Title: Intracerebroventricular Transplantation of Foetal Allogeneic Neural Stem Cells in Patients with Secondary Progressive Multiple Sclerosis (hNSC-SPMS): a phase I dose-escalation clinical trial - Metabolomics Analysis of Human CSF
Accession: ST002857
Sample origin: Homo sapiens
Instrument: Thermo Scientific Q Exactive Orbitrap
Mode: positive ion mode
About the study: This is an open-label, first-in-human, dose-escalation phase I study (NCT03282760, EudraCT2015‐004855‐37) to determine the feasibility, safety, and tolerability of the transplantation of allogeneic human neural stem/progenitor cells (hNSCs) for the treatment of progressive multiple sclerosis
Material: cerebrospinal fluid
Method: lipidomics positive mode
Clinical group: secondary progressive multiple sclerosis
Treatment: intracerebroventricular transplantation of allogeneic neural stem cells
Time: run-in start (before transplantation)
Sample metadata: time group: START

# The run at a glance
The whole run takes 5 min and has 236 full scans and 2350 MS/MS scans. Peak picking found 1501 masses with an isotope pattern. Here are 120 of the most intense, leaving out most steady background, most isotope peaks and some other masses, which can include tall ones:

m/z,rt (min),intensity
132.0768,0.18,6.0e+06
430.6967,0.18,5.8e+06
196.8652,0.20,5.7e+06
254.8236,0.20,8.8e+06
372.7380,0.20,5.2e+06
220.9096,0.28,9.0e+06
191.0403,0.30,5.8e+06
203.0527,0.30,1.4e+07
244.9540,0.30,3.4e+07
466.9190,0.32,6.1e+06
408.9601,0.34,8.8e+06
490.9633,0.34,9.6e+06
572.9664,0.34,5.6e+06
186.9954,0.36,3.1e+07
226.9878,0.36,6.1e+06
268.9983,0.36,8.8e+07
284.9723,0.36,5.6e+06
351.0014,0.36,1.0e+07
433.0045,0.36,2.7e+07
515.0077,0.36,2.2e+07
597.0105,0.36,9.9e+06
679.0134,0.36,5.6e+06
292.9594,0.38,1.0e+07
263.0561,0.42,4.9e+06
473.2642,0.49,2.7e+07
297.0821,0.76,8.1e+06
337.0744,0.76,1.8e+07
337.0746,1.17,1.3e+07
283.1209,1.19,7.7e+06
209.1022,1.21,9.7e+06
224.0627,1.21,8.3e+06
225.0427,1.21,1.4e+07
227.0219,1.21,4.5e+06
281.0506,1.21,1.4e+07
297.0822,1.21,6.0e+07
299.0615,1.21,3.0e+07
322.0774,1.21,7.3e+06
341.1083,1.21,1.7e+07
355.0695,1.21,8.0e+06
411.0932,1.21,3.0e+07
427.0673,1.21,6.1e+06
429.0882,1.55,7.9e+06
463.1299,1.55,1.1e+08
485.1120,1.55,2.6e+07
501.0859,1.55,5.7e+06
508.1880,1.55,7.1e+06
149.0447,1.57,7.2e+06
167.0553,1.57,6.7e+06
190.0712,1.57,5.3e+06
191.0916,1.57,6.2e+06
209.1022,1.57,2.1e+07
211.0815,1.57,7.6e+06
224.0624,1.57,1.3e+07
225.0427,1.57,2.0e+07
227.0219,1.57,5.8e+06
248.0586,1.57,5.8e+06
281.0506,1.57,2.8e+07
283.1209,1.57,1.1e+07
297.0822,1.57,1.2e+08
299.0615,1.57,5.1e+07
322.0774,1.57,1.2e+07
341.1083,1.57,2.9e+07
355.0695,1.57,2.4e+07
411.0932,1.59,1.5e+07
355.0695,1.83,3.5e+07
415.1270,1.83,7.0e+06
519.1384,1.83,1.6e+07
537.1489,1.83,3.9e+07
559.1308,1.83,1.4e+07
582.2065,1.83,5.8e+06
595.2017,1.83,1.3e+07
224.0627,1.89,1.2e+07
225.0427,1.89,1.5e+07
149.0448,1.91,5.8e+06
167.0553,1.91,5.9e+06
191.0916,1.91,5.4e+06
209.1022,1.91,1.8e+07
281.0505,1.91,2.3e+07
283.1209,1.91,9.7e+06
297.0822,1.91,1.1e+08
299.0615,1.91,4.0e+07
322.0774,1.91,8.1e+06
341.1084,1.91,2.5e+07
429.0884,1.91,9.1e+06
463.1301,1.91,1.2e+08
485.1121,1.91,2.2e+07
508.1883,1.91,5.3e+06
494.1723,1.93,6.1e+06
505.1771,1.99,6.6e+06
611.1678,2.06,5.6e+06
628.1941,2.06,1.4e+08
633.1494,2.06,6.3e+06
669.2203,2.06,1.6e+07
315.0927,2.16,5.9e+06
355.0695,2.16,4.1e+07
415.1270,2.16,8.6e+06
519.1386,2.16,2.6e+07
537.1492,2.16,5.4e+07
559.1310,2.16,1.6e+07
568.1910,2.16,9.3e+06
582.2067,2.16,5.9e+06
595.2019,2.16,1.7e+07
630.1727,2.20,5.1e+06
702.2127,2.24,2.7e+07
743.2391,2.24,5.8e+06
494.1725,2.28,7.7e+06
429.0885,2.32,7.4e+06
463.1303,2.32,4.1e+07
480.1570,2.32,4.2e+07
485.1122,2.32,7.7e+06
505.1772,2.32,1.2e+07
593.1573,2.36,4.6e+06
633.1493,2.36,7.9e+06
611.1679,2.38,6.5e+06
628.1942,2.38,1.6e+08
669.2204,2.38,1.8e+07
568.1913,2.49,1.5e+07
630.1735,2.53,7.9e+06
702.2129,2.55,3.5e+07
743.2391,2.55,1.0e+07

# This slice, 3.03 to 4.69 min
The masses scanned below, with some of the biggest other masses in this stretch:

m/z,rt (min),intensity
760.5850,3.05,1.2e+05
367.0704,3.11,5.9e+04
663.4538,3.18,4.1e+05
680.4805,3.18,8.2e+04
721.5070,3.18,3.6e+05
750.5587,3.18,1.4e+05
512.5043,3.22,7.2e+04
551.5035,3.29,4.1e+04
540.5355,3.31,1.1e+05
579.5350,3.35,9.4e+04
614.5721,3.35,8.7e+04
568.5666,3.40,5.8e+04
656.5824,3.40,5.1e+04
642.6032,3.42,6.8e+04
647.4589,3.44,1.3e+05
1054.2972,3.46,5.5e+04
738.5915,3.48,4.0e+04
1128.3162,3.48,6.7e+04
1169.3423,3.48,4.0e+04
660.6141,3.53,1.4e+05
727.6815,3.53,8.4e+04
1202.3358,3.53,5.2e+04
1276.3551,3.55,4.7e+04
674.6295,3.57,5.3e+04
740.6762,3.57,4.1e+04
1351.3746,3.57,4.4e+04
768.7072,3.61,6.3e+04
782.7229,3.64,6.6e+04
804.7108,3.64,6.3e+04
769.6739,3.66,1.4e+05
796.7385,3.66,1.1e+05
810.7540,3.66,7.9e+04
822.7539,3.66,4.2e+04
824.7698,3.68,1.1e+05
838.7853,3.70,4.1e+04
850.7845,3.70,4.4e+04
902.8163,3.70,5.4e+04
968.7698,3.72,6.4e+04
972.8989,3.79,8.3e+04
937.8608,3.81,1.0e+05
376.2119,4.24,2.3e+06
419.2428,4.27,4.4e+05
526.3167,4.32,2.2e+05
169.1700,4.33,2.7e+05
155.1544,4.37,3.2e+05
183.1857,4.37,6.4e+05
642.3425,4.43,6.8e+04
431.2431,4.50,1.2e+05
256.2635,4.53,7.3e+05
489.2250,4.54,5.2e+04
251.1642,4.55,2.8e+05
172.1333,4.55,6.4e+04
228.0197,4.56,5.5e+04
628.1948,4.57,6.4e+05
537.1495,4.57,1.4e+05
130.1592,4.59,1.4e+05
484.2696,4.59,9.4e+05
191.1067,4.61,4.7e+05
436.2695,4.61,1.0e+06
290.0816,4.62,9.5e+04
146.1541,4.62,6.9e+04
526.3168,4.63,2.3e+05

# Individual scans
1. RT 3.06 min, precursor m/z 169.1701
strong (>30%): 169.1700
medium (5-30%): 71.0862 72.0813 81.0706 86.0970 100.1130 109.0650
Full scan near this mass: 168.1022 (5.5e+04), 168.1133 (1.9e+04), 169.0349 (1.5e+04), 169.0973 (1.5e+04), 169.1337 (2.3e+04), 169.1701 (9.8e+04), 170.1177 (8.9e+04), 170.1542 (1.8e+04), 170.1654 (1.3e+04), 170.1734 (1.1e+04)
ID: Composition C10H21N2+; not identified further. Estimated probability 0.99.
Peaks:
  71.0862 C5H11+ loss of C5H10N2
  72.0813 C4H10N+ loss of C6H11N
  81.0706 C6H9+ loss of C4H12N2
  86.0970 C5H12N+ loss of C5H9N
  100.1130 C6H14N+ loss of C4H7N
  169.1700 precursor

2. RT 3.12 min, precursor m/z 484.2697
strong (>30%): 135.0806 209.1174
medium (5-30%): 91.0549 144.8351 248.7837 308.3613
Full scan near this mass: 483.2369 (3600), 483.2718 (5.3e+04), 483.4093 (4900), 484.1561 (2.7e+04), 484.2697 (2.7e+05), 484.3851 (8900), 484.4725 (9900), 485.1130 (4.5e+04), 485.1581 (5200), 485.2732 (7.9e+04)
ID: C28H38NO6+; most likely C28H34O6 as [M+NH4]+. No structure assigned. Estimated probability 0.97.
Candidates for C28H34O6 [M+NH4]+, with the chance of each:
  22% CC(C)(c1ccc(OCC(O)CO)cc1)c1ccc(OCC(O)COCc2ccccc2)cc1 (in silico)
  78% something else
Peaks:
  91.0549 C7H7+
  135.0806 C9H11O+
  209.1174 C12H17O3+

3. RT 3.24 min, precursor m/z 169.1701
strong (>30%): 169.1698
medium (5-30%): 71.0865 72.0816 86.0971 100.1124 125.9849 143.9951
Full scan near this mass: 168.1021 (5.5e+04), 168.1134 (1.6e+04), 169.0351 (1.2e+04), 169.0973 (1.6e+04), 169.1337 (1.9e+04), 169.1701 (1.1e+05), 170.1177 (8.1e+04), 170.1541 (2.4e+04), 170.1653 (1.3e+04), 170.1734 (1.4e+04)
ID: Composition C10H21N2+; not identified further. Estimated probability 0.99.
Peaks:
  71.0865 C5H11+ loss of C5H10N2
  72.0816 C4H10N+ loss of C6H11N
  86.0971 C5H12N+ loss of C5H9N
  100.1124 C6H14N+ loss of C4H7N
  169.1698 precursor

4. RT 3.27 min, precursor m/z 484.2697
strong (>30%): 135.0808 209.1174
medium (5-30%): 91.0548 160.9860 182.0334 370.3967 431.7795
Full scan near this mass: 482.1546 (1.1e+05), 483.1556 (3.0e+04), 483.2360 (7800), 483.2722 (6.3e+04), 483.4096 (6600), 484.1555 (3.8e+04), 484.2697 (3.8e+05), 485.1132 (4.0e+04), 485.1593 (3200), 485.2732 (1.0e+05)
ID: C28H38NO6+; most likely C28H34O6 as [M+NH4]+. No structure assigned. Estimated probability 0.98. Class: Benzene and substituted derivatives.
Candidates for C28H34O6 [M+NH4]+, with the chance of each:
  22% CC(C)(c1ccc(OCC(O)CO)cc1)c1ccc(OCC(O)COCc2ccccc2)cc1 (in silico)
  78% something else
Peaks:
  91.0548 C7H7+
  135.0808 C9H11O+
  209.1174 C12H17O3+

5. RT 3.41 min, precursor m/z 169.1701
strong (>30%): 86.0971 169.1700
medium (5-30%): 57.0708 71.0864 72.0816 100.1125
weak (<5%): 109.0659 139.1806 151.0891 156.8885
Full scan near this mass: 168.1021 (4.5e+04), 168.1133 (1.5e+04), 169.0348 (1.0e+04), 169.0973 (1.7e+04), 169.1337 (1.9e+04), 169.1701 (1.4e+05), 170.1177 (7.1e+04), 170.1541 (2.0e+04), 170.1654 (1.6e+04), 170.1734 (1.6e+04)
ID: Composition C10H21N2+; not identified further. Estimated probability 0.99.
Peaks:
  57.0708 C4H9+
  71.0864 C5H11+ loss of C5H10N2
  72.0816 C4H10N+ loss of C6H11N
  86.0971 C5H12N+ loss of C5H9N
  100.1125 C6H14N+ loss of C4H7N
  169.1700 precursor

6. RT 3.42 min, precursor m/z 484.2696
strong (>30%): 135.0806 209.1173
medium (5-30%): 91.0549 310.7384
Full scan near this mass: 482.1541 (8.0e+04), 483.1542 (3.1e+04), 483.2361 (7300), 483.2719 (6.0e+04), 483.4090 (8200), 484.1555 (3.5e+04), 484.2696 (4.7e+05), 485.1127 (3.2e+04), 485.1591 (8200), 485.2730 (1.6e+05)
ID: C28H38NO6+; most likely C28H34O6 as [M+NH4]+. No structure assigned. Estimated probability 0.99.
Candidates for C28H34O6 [M+NH4]+, with the chance of each:
  22% CC(C)(c1ccc(OCC(O)CO)cc1)c1ccc(OCC(O)COCc2ccccc2)cc1 (in silico)
  78% something else
Peaks:
  91.0549 C7H7+
  135.0806 C9H11O+
  209.1173 C12H17O3+

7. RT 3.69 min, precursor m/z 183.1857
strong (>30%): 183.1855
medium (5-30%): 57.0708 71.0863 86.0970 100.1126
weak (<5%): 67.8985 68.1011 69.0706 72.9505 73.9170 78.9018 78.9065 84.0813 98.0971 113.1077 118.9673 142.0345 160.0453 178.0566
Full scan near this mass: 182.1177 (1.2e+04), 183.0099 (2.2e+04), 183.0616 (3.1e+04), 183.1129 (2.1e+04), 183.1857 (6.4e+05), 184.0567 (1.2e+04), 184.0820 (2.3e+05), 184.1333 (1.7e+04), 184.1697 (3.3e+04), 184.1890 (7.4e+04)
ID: Composition C11H23N2+; not identified further. Estimated probability 0.99.
Peaks:
  57.0708 C4H9+
  69.0706 C5H9+
  71.0863 C5H11+
  84.0813 C5H10N+ loss of C6H13N
  86.0970 C5H12N+ loss of C6H11N
  98.0971 C6H12N+ loss of C5H11N
  100.1126 C6H14N+ loss of C5H9N
  113.1077 C6H13N2+ loss of C5H10
  183.1855 precursor

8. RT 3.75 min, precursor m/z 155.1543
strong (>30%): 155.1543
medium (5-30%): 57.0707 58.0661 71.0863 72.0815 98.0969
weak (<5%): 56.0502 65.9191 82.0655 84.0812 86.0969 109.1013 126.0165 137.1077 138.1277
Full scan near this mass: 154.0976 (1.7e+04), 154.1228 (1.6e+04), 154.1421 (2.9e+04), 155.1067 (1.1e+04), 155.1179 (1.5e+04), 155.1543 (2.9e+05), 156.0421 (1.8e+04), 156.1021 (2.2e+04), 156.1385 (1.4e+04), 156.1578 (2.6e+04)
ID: C9H19N2+; most likely C9H18N2 as [M+H]+. No structure assigned. Estimated probability 0.74.
Peaks:
  56.0502 C3H6N+ loss of C6H13N
  57.0707 C4H9+ loss of C5H10N2
  58.0661 C3H8N+ loss of C6H11N
  71.0863 C5H11+ loss of C4H8N2
  72.0815 C4H10N+ loss of C5H9N
  82.0655 C5H8N+ loss of C4H11N
  84.0812 C5H10N+ loss of C4H9N
  86.0969 C5H12N+ loss of C4H7N
  98.0969 C6H12N+ loss of C3H7N
  109.1013 C8H13+ loss of CH6N2
  138.1277 C9H16N+ loss of NH3
  155.1543 precursor

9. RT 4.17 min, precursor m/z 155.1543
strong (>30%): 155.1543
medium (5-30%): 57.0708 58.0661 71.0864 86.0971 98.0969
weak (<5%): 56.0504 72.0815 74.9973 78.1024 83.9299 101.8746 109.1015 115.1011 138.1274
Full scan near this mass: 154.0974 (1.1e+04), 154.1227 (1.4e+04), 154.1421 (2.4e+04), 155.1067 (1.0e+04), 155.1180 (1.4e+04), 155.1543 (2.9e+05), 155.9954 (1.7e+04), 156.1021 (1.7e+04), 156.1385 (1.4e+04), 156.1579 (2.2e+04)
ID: C9H19N2+; most likely C9H18N2 as [M+H]+. No structure assigned. Estimated probability 0.74.
Peaks:
  56.0504 C3H6N+ loss of C6H13N
  57.0708 C4H9+ loss of C5H10N2
  58.0661 C3H8N+ loss of C6H11N
  71.0864 C5H11+ loss of C4H8N2
  72.0815 C4H10N+ loss of C5H9N
  86.0971 C5H12N+ loss of C4H7N
  98.0969 C6H12N+ loss of C3H7N
  109.1015 C8H13+ loss of CH6N2
  138.1274 C9H16N+ loss of NH3
  155.1543 precursor

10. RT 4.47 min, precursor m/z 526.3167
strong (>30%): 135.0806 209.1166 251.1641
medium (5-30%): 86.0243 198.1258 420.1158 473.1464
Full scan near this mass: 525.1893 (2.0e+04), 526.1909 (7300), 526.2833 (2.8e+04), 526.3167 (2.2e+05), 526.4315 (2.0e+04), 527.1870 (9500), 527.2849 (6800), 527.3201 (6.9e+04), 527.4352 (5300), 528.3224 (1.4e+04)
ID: C31H44NO6+; most likely C31H40O6 as [M+NH4]+. No structure assigned. Estimated probability 0.93. Class: Benzene and substituted derivatives.
Peaks:
  135.0806 C9H11O+
  209.1166 C12H17O3+
  251.1641 C15H23O3+

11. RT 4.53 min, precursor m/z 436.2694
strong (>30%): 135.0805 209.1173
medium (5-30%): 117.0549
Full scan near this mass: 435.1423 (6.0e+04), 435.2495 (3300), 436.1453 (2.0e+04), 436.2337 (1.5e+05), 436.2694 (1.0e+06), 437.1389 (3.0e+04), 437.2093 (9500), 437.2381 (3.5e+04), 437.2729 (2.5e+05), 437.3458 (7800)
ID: [M+NH4]+ of C24H34O6, probably CC(C)OCC(O)COc1ccc(C(C)(C)c2ccc(OCC(O)CO)cc2)cc1. Estimated probability 0.78.
Candidates for C24H34O6 [M+NH4]+, with the chance of each:
  78% CC(C)OCC(O)COc1ccc(C(C)(C)c2ccc(OCC(O)CO)cc2)cc1
  22% something else
Peaks:
  117.0549 C5H9O3+
  135.0805 C9H11O+
  209.1173 C12H17O3+

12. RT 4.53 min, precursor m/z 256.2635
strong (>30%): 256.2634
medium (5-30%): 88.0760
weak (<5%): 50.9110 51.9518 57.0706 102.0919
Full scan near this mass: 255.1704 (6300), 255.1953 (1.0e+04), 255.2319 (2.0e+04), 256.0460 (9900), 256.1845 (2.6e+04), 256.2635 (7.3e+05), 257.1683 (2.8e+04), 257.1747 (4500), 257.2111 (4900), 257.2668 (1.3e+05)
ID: [M+H]+ of C16H33NO; a weak lead is Palmitamide, CCCCCCCCCCCCCCCC(N)=O or something close to it. Estimated probability 0.53.
Candidates for C16H33NO [M+H]+, with the chance of each:
  43% Palmitamide, CCCCCCCCCCCCCCCC(N)=O
  26% 4-Dodecylmorpholine, CCCCCCCCCCCCN1CCOCC1
  31% something else
Peaks:
  57.0706 C4H9+
  88.0760 C4H10NO+
  102.0919 C5H12NO+
  256.2634 precursor

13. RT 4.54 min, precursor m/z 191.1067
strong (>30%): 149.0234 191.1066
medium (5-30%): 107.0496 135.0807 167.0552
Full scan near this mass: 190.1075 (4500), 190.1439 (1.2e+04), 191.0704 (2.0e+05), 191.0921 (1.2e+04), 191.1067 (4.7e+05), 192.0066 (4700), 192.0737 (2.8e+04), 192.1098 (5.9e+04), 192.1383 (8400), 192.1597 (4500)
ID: Composition C12H15O2+; not identified further. This ion alone may not settle the call. Much of the strong signal is not assigned to this ion.

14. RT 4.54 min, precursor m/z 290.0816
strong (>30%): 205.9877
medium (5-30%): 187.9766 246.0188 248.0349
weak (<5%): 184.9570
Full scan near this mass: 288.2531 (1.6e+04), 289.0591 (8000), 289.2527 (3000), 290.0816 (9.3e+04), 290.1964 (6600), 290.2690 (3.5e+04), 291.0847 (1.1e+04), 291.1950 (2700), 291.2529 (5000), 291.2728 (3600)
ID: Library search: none. Formula candidates: C10H16N3O5S+ 0.35. Losses from the precursor: C3H6 to 248.0349.

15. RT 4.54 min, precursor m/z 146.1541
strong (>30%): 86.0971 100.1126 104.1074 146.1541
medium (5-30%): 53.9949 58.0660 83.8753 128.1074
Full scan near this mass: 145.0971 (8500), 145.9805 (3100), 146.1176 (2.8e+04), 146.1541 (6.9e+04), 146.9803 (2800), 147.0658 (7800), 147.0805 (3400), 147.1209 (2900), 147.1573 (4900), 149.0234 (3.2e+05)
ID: C8H20NO+; most likely C8H19NO as [M+H]+. No structure assigned. Estimated probability 0.89.
Peaks:
  58.0660 C3H8N+ loss of C5H12O
  86.0971 C5H12N+ loss of C3H8O
  100.1126 C6H14N+ loss of C2H6O
  104.1074 C5H14NO+ loss of C3H6
  146.1541 precursor

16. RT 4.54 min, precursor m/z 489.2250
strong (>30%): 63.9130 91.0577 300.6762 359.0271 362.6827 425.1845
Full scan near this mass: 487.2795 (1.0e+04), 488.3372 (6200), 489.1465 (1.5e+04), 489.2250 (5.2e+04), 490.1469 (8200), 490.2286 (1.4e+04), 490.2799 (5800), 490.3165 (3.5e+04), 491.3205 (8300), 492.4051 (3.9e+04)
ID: Composition C28H34NaO6+; not identified further. This ion alone may not settle the call. Much of the strong signal is not assigned to this ion.

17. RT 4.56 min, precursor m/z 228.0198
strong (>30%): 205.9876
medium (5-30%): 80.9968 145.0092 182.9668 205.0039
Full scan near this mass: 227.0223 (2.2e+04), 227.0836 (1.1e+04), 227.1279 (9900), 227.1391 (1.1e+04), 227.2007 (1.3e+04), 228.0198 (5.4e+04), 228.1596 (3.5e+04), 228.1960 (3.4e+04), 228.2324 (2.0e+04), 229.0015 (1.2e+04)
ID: Reads as inorganic or metal-containing ion. Estimated probability 0.80. The spectrum may be mixed.

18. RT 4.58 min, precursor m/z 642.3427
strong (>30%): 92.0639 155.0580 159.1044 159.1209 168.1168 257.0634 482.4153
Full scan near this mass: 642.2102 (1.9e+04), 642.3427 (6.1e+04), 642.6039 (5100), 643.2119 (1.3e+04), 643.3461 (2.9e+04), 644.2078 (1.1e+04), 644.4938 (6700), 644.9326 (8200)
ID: Tentative composition C39H48NO7+. A better scan would help confirm this. Much of the strong signal is not assigned to this ion.

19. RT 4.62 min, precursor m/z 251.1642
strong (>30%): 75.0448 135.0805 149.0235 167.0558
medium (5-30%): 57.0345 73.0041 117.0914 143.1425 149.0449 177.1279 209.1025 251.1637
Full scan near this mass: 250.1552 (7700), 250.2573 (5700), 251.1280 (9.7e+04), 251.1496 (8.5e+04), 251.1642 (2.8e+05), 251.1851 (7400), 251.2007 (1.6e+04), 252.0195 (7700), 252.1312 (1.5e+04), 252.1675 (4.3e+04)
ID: Tentative composition C15H23O3+. May be an in-source fragment. Estimated probability 0.76.
Peaks:
  57.0345 C3H5O+
  75.0448 C3H7O2+
  117.0914 C6H13O2+
  135.0805 C9H11O+
  143.1425 C9H19O+
  177.1279 C12H17O+ loss of C3H6O2
  251.1637 precursor

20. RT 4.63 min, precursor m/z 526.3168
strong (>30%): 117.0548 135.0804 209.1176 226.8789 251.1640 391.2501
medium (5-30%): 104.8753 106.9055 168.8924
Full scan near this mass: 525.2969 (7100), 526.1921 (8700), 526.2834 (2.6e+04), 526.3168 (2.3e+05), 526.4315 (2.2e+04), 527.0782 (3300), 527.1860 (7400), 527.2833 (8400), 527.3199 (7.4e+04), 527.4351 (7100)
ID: C31H44NO6+; most likely C31H40O6 as [M+NH4]+. No structure assigned. Estimated probability 0.86.
Candidates for C31H40O6 [M+NH4]+, with the chance of each:
  21% CC(C)OCC(O)COc1ccc(C(C)(C)c2ccc(OCC(O)COCc3ccccc3)cc2)cc1 (in silico)
  79% something else
Peaks:
  117.0548 C5H9O3+
  135.0804 C9H11O+
  209.1176 C12H17O3+
  251.1640 C15H23O3+
  391.2501 C23H35O5+

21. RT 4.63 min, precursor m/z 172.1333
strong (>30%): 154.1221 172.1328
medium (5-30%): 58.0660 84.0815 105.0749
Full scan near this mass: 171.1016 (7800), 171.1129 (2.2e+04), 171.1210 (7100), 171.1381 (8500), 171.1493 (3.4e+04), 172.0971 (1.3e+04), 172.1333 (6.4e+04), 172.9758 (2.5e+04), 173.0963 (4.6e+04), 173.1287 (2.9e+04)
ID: C9H18NO2+; most likely C9H17NO2 as [M+H]+. No structure assigned. Estimated probability 0.72.
Candidates for C9H17NO2 [M+H]+, with the chance of each:
  11% 9-methyl-9-azabicyclo[3.3.1]nonane-1,4-diol, CN1C2CCCC1(O)CCC2O
  5% 3-(2-hydroxypropyl)-1-methylpiperidin-4-one, CC(O)CC1CN(C)CCC1=O
  84% something else
Peaks:
  58.0660 C3H8N+
  84.0815 C5H10N+ loss of C4H8O2
  154.1221 C9H16NO+ loss of H2O
  172.1328 precursor

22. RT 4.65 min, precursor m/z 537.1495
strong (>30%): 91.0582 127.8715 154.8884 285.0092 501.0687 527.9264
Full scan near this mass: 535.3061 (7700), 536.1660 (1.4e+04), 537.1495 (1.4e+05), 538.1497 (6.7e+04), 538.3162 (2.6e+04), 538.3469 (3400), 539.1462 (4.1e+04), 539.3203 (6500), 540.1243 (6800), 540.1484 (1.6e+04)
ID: Reads as siloxane background ion. A better scan would help confirm this. Estimated probability 0.93.

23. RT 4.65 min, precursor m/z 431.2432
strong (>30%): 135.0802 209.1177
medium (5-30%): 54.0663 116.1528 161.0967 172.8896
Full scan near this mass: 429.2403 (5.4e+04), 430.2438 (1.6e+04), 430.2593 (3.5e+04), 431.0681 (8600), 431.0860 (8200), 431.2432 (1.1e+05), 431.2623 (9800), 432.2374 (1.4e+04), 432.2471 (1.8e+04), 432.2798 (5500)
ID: Tentative composition C25H35O6+. Estimated probability 0.77. Class: Benzene and substituted derivatives.
Peaks:
  135.0802 C9H11O+
  161.0967 C11H13O+
  209.1177 C12H17O3+

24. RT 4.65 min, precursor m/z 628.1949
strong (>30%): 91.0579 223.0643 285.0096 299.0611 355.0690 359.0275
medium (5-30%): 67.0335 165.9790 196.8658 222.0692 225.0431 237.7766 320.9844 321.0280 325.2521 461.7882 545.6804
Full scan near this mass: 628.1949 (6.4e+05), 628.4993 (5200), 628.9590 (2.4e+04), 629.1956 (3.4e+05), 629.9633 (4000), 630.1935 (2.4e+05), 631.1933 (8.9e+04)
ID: Reads as siloxane background ion. Estimated probability 0.95.

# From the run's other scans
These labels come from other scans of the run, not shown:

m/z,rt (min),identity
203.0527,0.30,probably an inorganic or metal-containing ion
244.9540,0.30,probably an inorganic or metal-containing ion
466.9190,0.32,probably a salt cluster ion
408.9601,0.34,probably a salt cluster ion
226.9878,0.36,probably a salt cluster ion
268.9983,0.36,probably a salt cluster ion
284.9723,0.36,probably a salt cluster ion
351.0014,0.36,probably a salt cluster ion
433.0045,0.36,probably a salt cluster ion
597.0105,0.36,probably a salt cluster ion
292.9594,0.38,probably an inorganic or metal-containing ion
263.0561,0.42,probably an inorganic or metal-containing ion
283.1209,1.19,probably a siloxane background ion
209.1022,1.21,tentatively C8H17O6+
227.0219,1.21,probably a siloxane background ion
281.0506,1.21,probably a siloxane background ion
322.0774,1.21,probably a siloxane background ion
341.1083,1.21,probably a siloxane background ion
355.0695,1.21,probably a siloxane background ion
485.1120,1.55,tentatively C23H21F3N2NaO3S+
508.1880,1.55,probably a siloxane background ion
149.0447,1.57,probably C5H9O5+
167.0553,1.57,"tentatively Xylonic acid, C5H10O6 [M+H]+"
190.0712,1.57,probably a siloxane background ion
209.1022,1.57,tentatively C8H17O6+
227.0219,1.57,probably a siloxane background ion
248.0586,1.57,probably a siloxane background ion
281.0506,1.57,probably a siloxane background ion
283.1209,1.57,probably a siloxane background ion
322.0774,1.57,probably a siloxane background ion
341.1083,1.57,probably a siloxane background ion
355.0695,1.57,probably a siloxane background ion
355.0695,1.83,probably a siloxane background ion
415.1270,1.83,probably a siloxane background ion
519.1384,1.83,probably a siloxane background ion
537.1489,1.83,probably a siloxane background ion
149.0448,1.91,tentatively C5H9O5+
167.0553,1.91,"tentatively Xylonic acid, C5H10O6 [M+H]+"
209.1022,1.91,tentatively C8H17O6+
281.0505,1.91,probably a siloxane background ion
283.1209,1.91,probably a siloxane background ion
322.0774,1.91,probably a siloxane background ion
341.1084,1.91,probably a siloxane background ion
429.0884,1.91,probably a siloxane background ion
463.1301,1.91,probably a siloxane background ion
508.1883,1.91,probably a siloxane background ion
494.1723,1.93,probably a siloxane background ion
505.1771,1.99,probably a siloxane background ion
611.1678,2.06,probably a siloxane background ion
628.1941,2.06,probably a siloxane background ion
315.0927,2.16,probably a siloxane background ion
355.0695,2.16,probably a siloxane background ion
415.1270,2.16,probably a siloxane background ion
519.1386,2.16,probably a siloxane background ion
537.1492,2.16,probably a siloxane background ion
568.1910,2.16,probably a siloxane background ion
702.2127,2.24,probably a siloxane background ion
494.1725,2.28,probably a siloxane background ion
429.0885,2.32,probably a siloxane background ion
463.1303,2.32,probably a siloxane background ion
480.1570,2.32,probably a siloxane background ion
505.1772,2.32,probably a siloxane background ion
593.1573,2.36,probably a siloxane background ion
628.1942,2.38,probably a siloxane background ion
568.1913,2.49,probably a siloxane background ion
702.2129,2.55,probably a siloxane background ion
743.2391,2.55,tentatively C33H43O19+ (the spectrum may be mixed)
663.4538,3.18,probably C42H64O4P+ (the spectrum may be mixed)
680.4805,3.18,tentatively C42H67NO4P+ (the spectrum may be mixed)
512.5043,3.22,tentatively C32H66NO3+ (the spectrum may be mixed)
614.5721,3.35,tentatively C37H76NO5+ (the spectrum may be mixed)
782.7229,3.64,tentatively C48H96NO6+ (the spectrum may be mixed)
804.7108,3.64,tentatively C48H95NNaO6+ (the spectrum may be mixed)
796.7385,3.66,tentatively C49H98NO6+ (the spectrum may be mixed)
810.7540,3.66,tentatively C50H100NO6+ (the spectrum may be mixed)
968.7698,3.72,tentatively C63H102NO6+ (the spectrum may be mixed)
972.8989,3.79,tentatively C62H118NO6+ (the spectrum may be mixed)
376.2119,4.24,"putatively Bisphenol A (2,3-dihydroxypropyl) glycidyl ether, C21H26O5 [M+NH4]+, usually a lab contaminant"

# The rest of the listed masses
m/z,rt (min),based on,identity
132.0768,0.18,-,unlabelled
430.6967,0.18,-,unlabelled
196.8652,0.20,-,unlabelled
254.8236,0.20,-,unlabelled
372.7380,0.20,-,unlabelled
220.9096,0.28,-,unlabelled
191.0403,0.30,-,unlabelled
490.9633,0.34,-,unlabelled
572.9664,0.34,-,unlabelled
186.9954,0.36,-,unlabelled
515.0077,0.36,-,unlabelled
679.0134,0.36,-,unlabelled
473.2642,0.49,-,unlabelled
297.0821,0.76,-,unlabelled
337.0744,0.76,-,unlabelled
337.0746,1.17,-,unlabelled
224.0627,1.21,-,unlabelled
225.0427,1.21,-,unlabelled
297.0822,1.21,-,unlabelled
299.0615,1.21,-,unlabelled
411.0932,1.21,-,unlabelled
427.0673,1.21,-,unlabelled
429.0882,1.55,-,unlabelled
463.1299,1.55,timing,probably [M+H]+ of the molecule that gives 485.1120 (tentatively C23H21F3N2O3S)
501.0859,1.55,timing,probably [M+K]+ of the molecule that gives 485.1120 (tentatively C23H21F3N2O3S)
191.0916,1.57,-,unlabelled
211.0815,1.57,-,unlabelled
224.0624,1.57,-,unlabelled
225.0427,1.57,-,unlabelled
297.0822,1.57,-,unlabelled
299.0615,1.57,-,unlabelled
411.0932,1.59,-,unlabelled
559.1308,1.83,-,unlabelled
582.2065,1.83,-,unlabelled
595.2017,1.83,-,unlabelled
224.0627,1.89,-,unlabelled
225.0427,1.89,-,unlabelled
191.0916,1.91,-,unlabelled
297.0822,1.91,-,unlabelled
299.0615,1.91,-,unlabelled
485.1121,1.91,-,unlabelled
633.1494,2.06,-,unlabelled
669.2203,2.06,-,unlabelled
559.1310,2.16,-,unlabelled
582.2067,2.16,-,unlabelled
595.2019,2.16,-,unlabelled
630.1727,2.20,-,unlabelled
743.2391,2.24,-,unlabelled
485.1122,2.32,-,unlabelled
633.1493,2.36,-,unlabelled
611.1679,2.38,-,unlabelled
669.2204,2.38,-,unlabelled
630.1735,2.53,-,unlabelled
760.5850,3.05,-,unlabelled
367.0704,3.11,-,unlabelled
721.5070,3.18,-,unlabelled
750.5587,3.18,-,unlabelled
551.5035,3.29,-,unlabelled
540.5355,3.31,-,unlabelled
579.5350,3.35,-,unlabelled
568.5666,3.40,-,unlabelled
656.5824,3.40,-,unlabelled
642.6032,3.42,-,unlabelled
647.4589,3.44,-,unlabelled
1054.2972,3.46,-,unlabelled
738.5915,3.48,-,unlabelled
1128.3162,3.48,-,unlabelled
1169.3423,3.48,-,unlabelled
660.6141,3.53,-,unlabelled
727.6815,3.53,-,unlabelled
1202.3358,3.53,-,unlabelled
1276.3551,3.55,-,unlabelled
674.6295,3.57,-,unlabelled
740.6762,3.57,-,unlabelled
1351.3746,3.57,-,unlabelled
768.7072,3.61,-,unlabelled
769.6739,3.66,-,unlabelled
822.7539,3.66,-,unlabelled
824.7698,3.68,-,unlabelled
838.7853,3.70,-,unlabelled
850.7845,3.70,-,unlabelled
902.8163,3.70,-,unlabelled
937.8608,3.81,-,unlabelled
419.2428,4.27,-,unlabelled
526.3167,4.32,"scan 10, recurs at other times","probably C31H40O6 [M+NH4]+ (perhaps background, or a peak's tail)"
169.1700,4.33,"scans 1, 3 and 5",C10H21N2+
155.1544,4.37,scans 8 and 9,probably C9H18N2 [M+H]+
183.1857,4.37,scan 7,C11H23N2+
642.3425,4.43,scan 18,tentatively C39H48NO7+ (the spectrum may be mixed)
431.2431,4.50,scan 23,tentatively C25H35O6+
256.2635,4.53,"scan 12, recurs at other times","tentatively Palmitamide or an isomer, C16H33NO [M+H]+, usually a lab contaminant (perhaps background, or a peak's tail)"
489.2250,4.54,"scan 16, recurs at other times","probably C28H34NaO6+ (the spectrum may be mixed) (perhaps background, or a peak's tail)"
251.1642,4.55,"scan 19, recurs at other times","tentatively C15H23O3+ (perhaps background, or a peak's tail)"
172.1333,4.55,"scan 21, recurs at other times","probably C9H17NO2 [M+H]+ (perhaps background, or a peak's tail)"
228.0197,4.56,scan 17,probably an inorganic or metal-containing ion
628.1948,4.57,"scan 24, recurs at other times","probably a siloxane background ion (perhaps background, or a peak's tail)"
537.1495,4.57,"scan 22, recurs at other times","probably a siloxane background ion (perhaps background, or a peak's tail)"
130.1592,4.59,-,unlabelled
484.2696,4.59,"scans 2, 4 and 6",probably C28H34O6 [M+NH4]+
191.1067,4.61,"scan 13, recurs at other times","probably C12H15O2+ (the spectrum may be mixed) (perhaps background, or a peak's tail)"
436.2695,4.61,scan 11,"likely CC(C)OCC(O)COc1ccc(C(C)(C)c2ccc(OCC(O)CO)cc2)cc1, C24H34O6 [M+NH4]+, usually a lab contaminant"
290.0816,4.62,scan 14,unlabelled
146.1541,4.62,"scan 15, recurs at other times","probably C8H19NO [M+H]+ (perhaps background, or a peak's tail)"
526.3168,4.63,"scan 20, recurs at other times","probably C31H40O6 [M+NH4]+ (perhaps background, or a peak's tail)"

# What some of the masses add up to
- At 1.55 min, 3 masses probably come from one molecule, C23H21F3N2O3S: 485.1120 [M+Na]+, 463.1299 [M+H]+ and 501.0859 [M+K]+.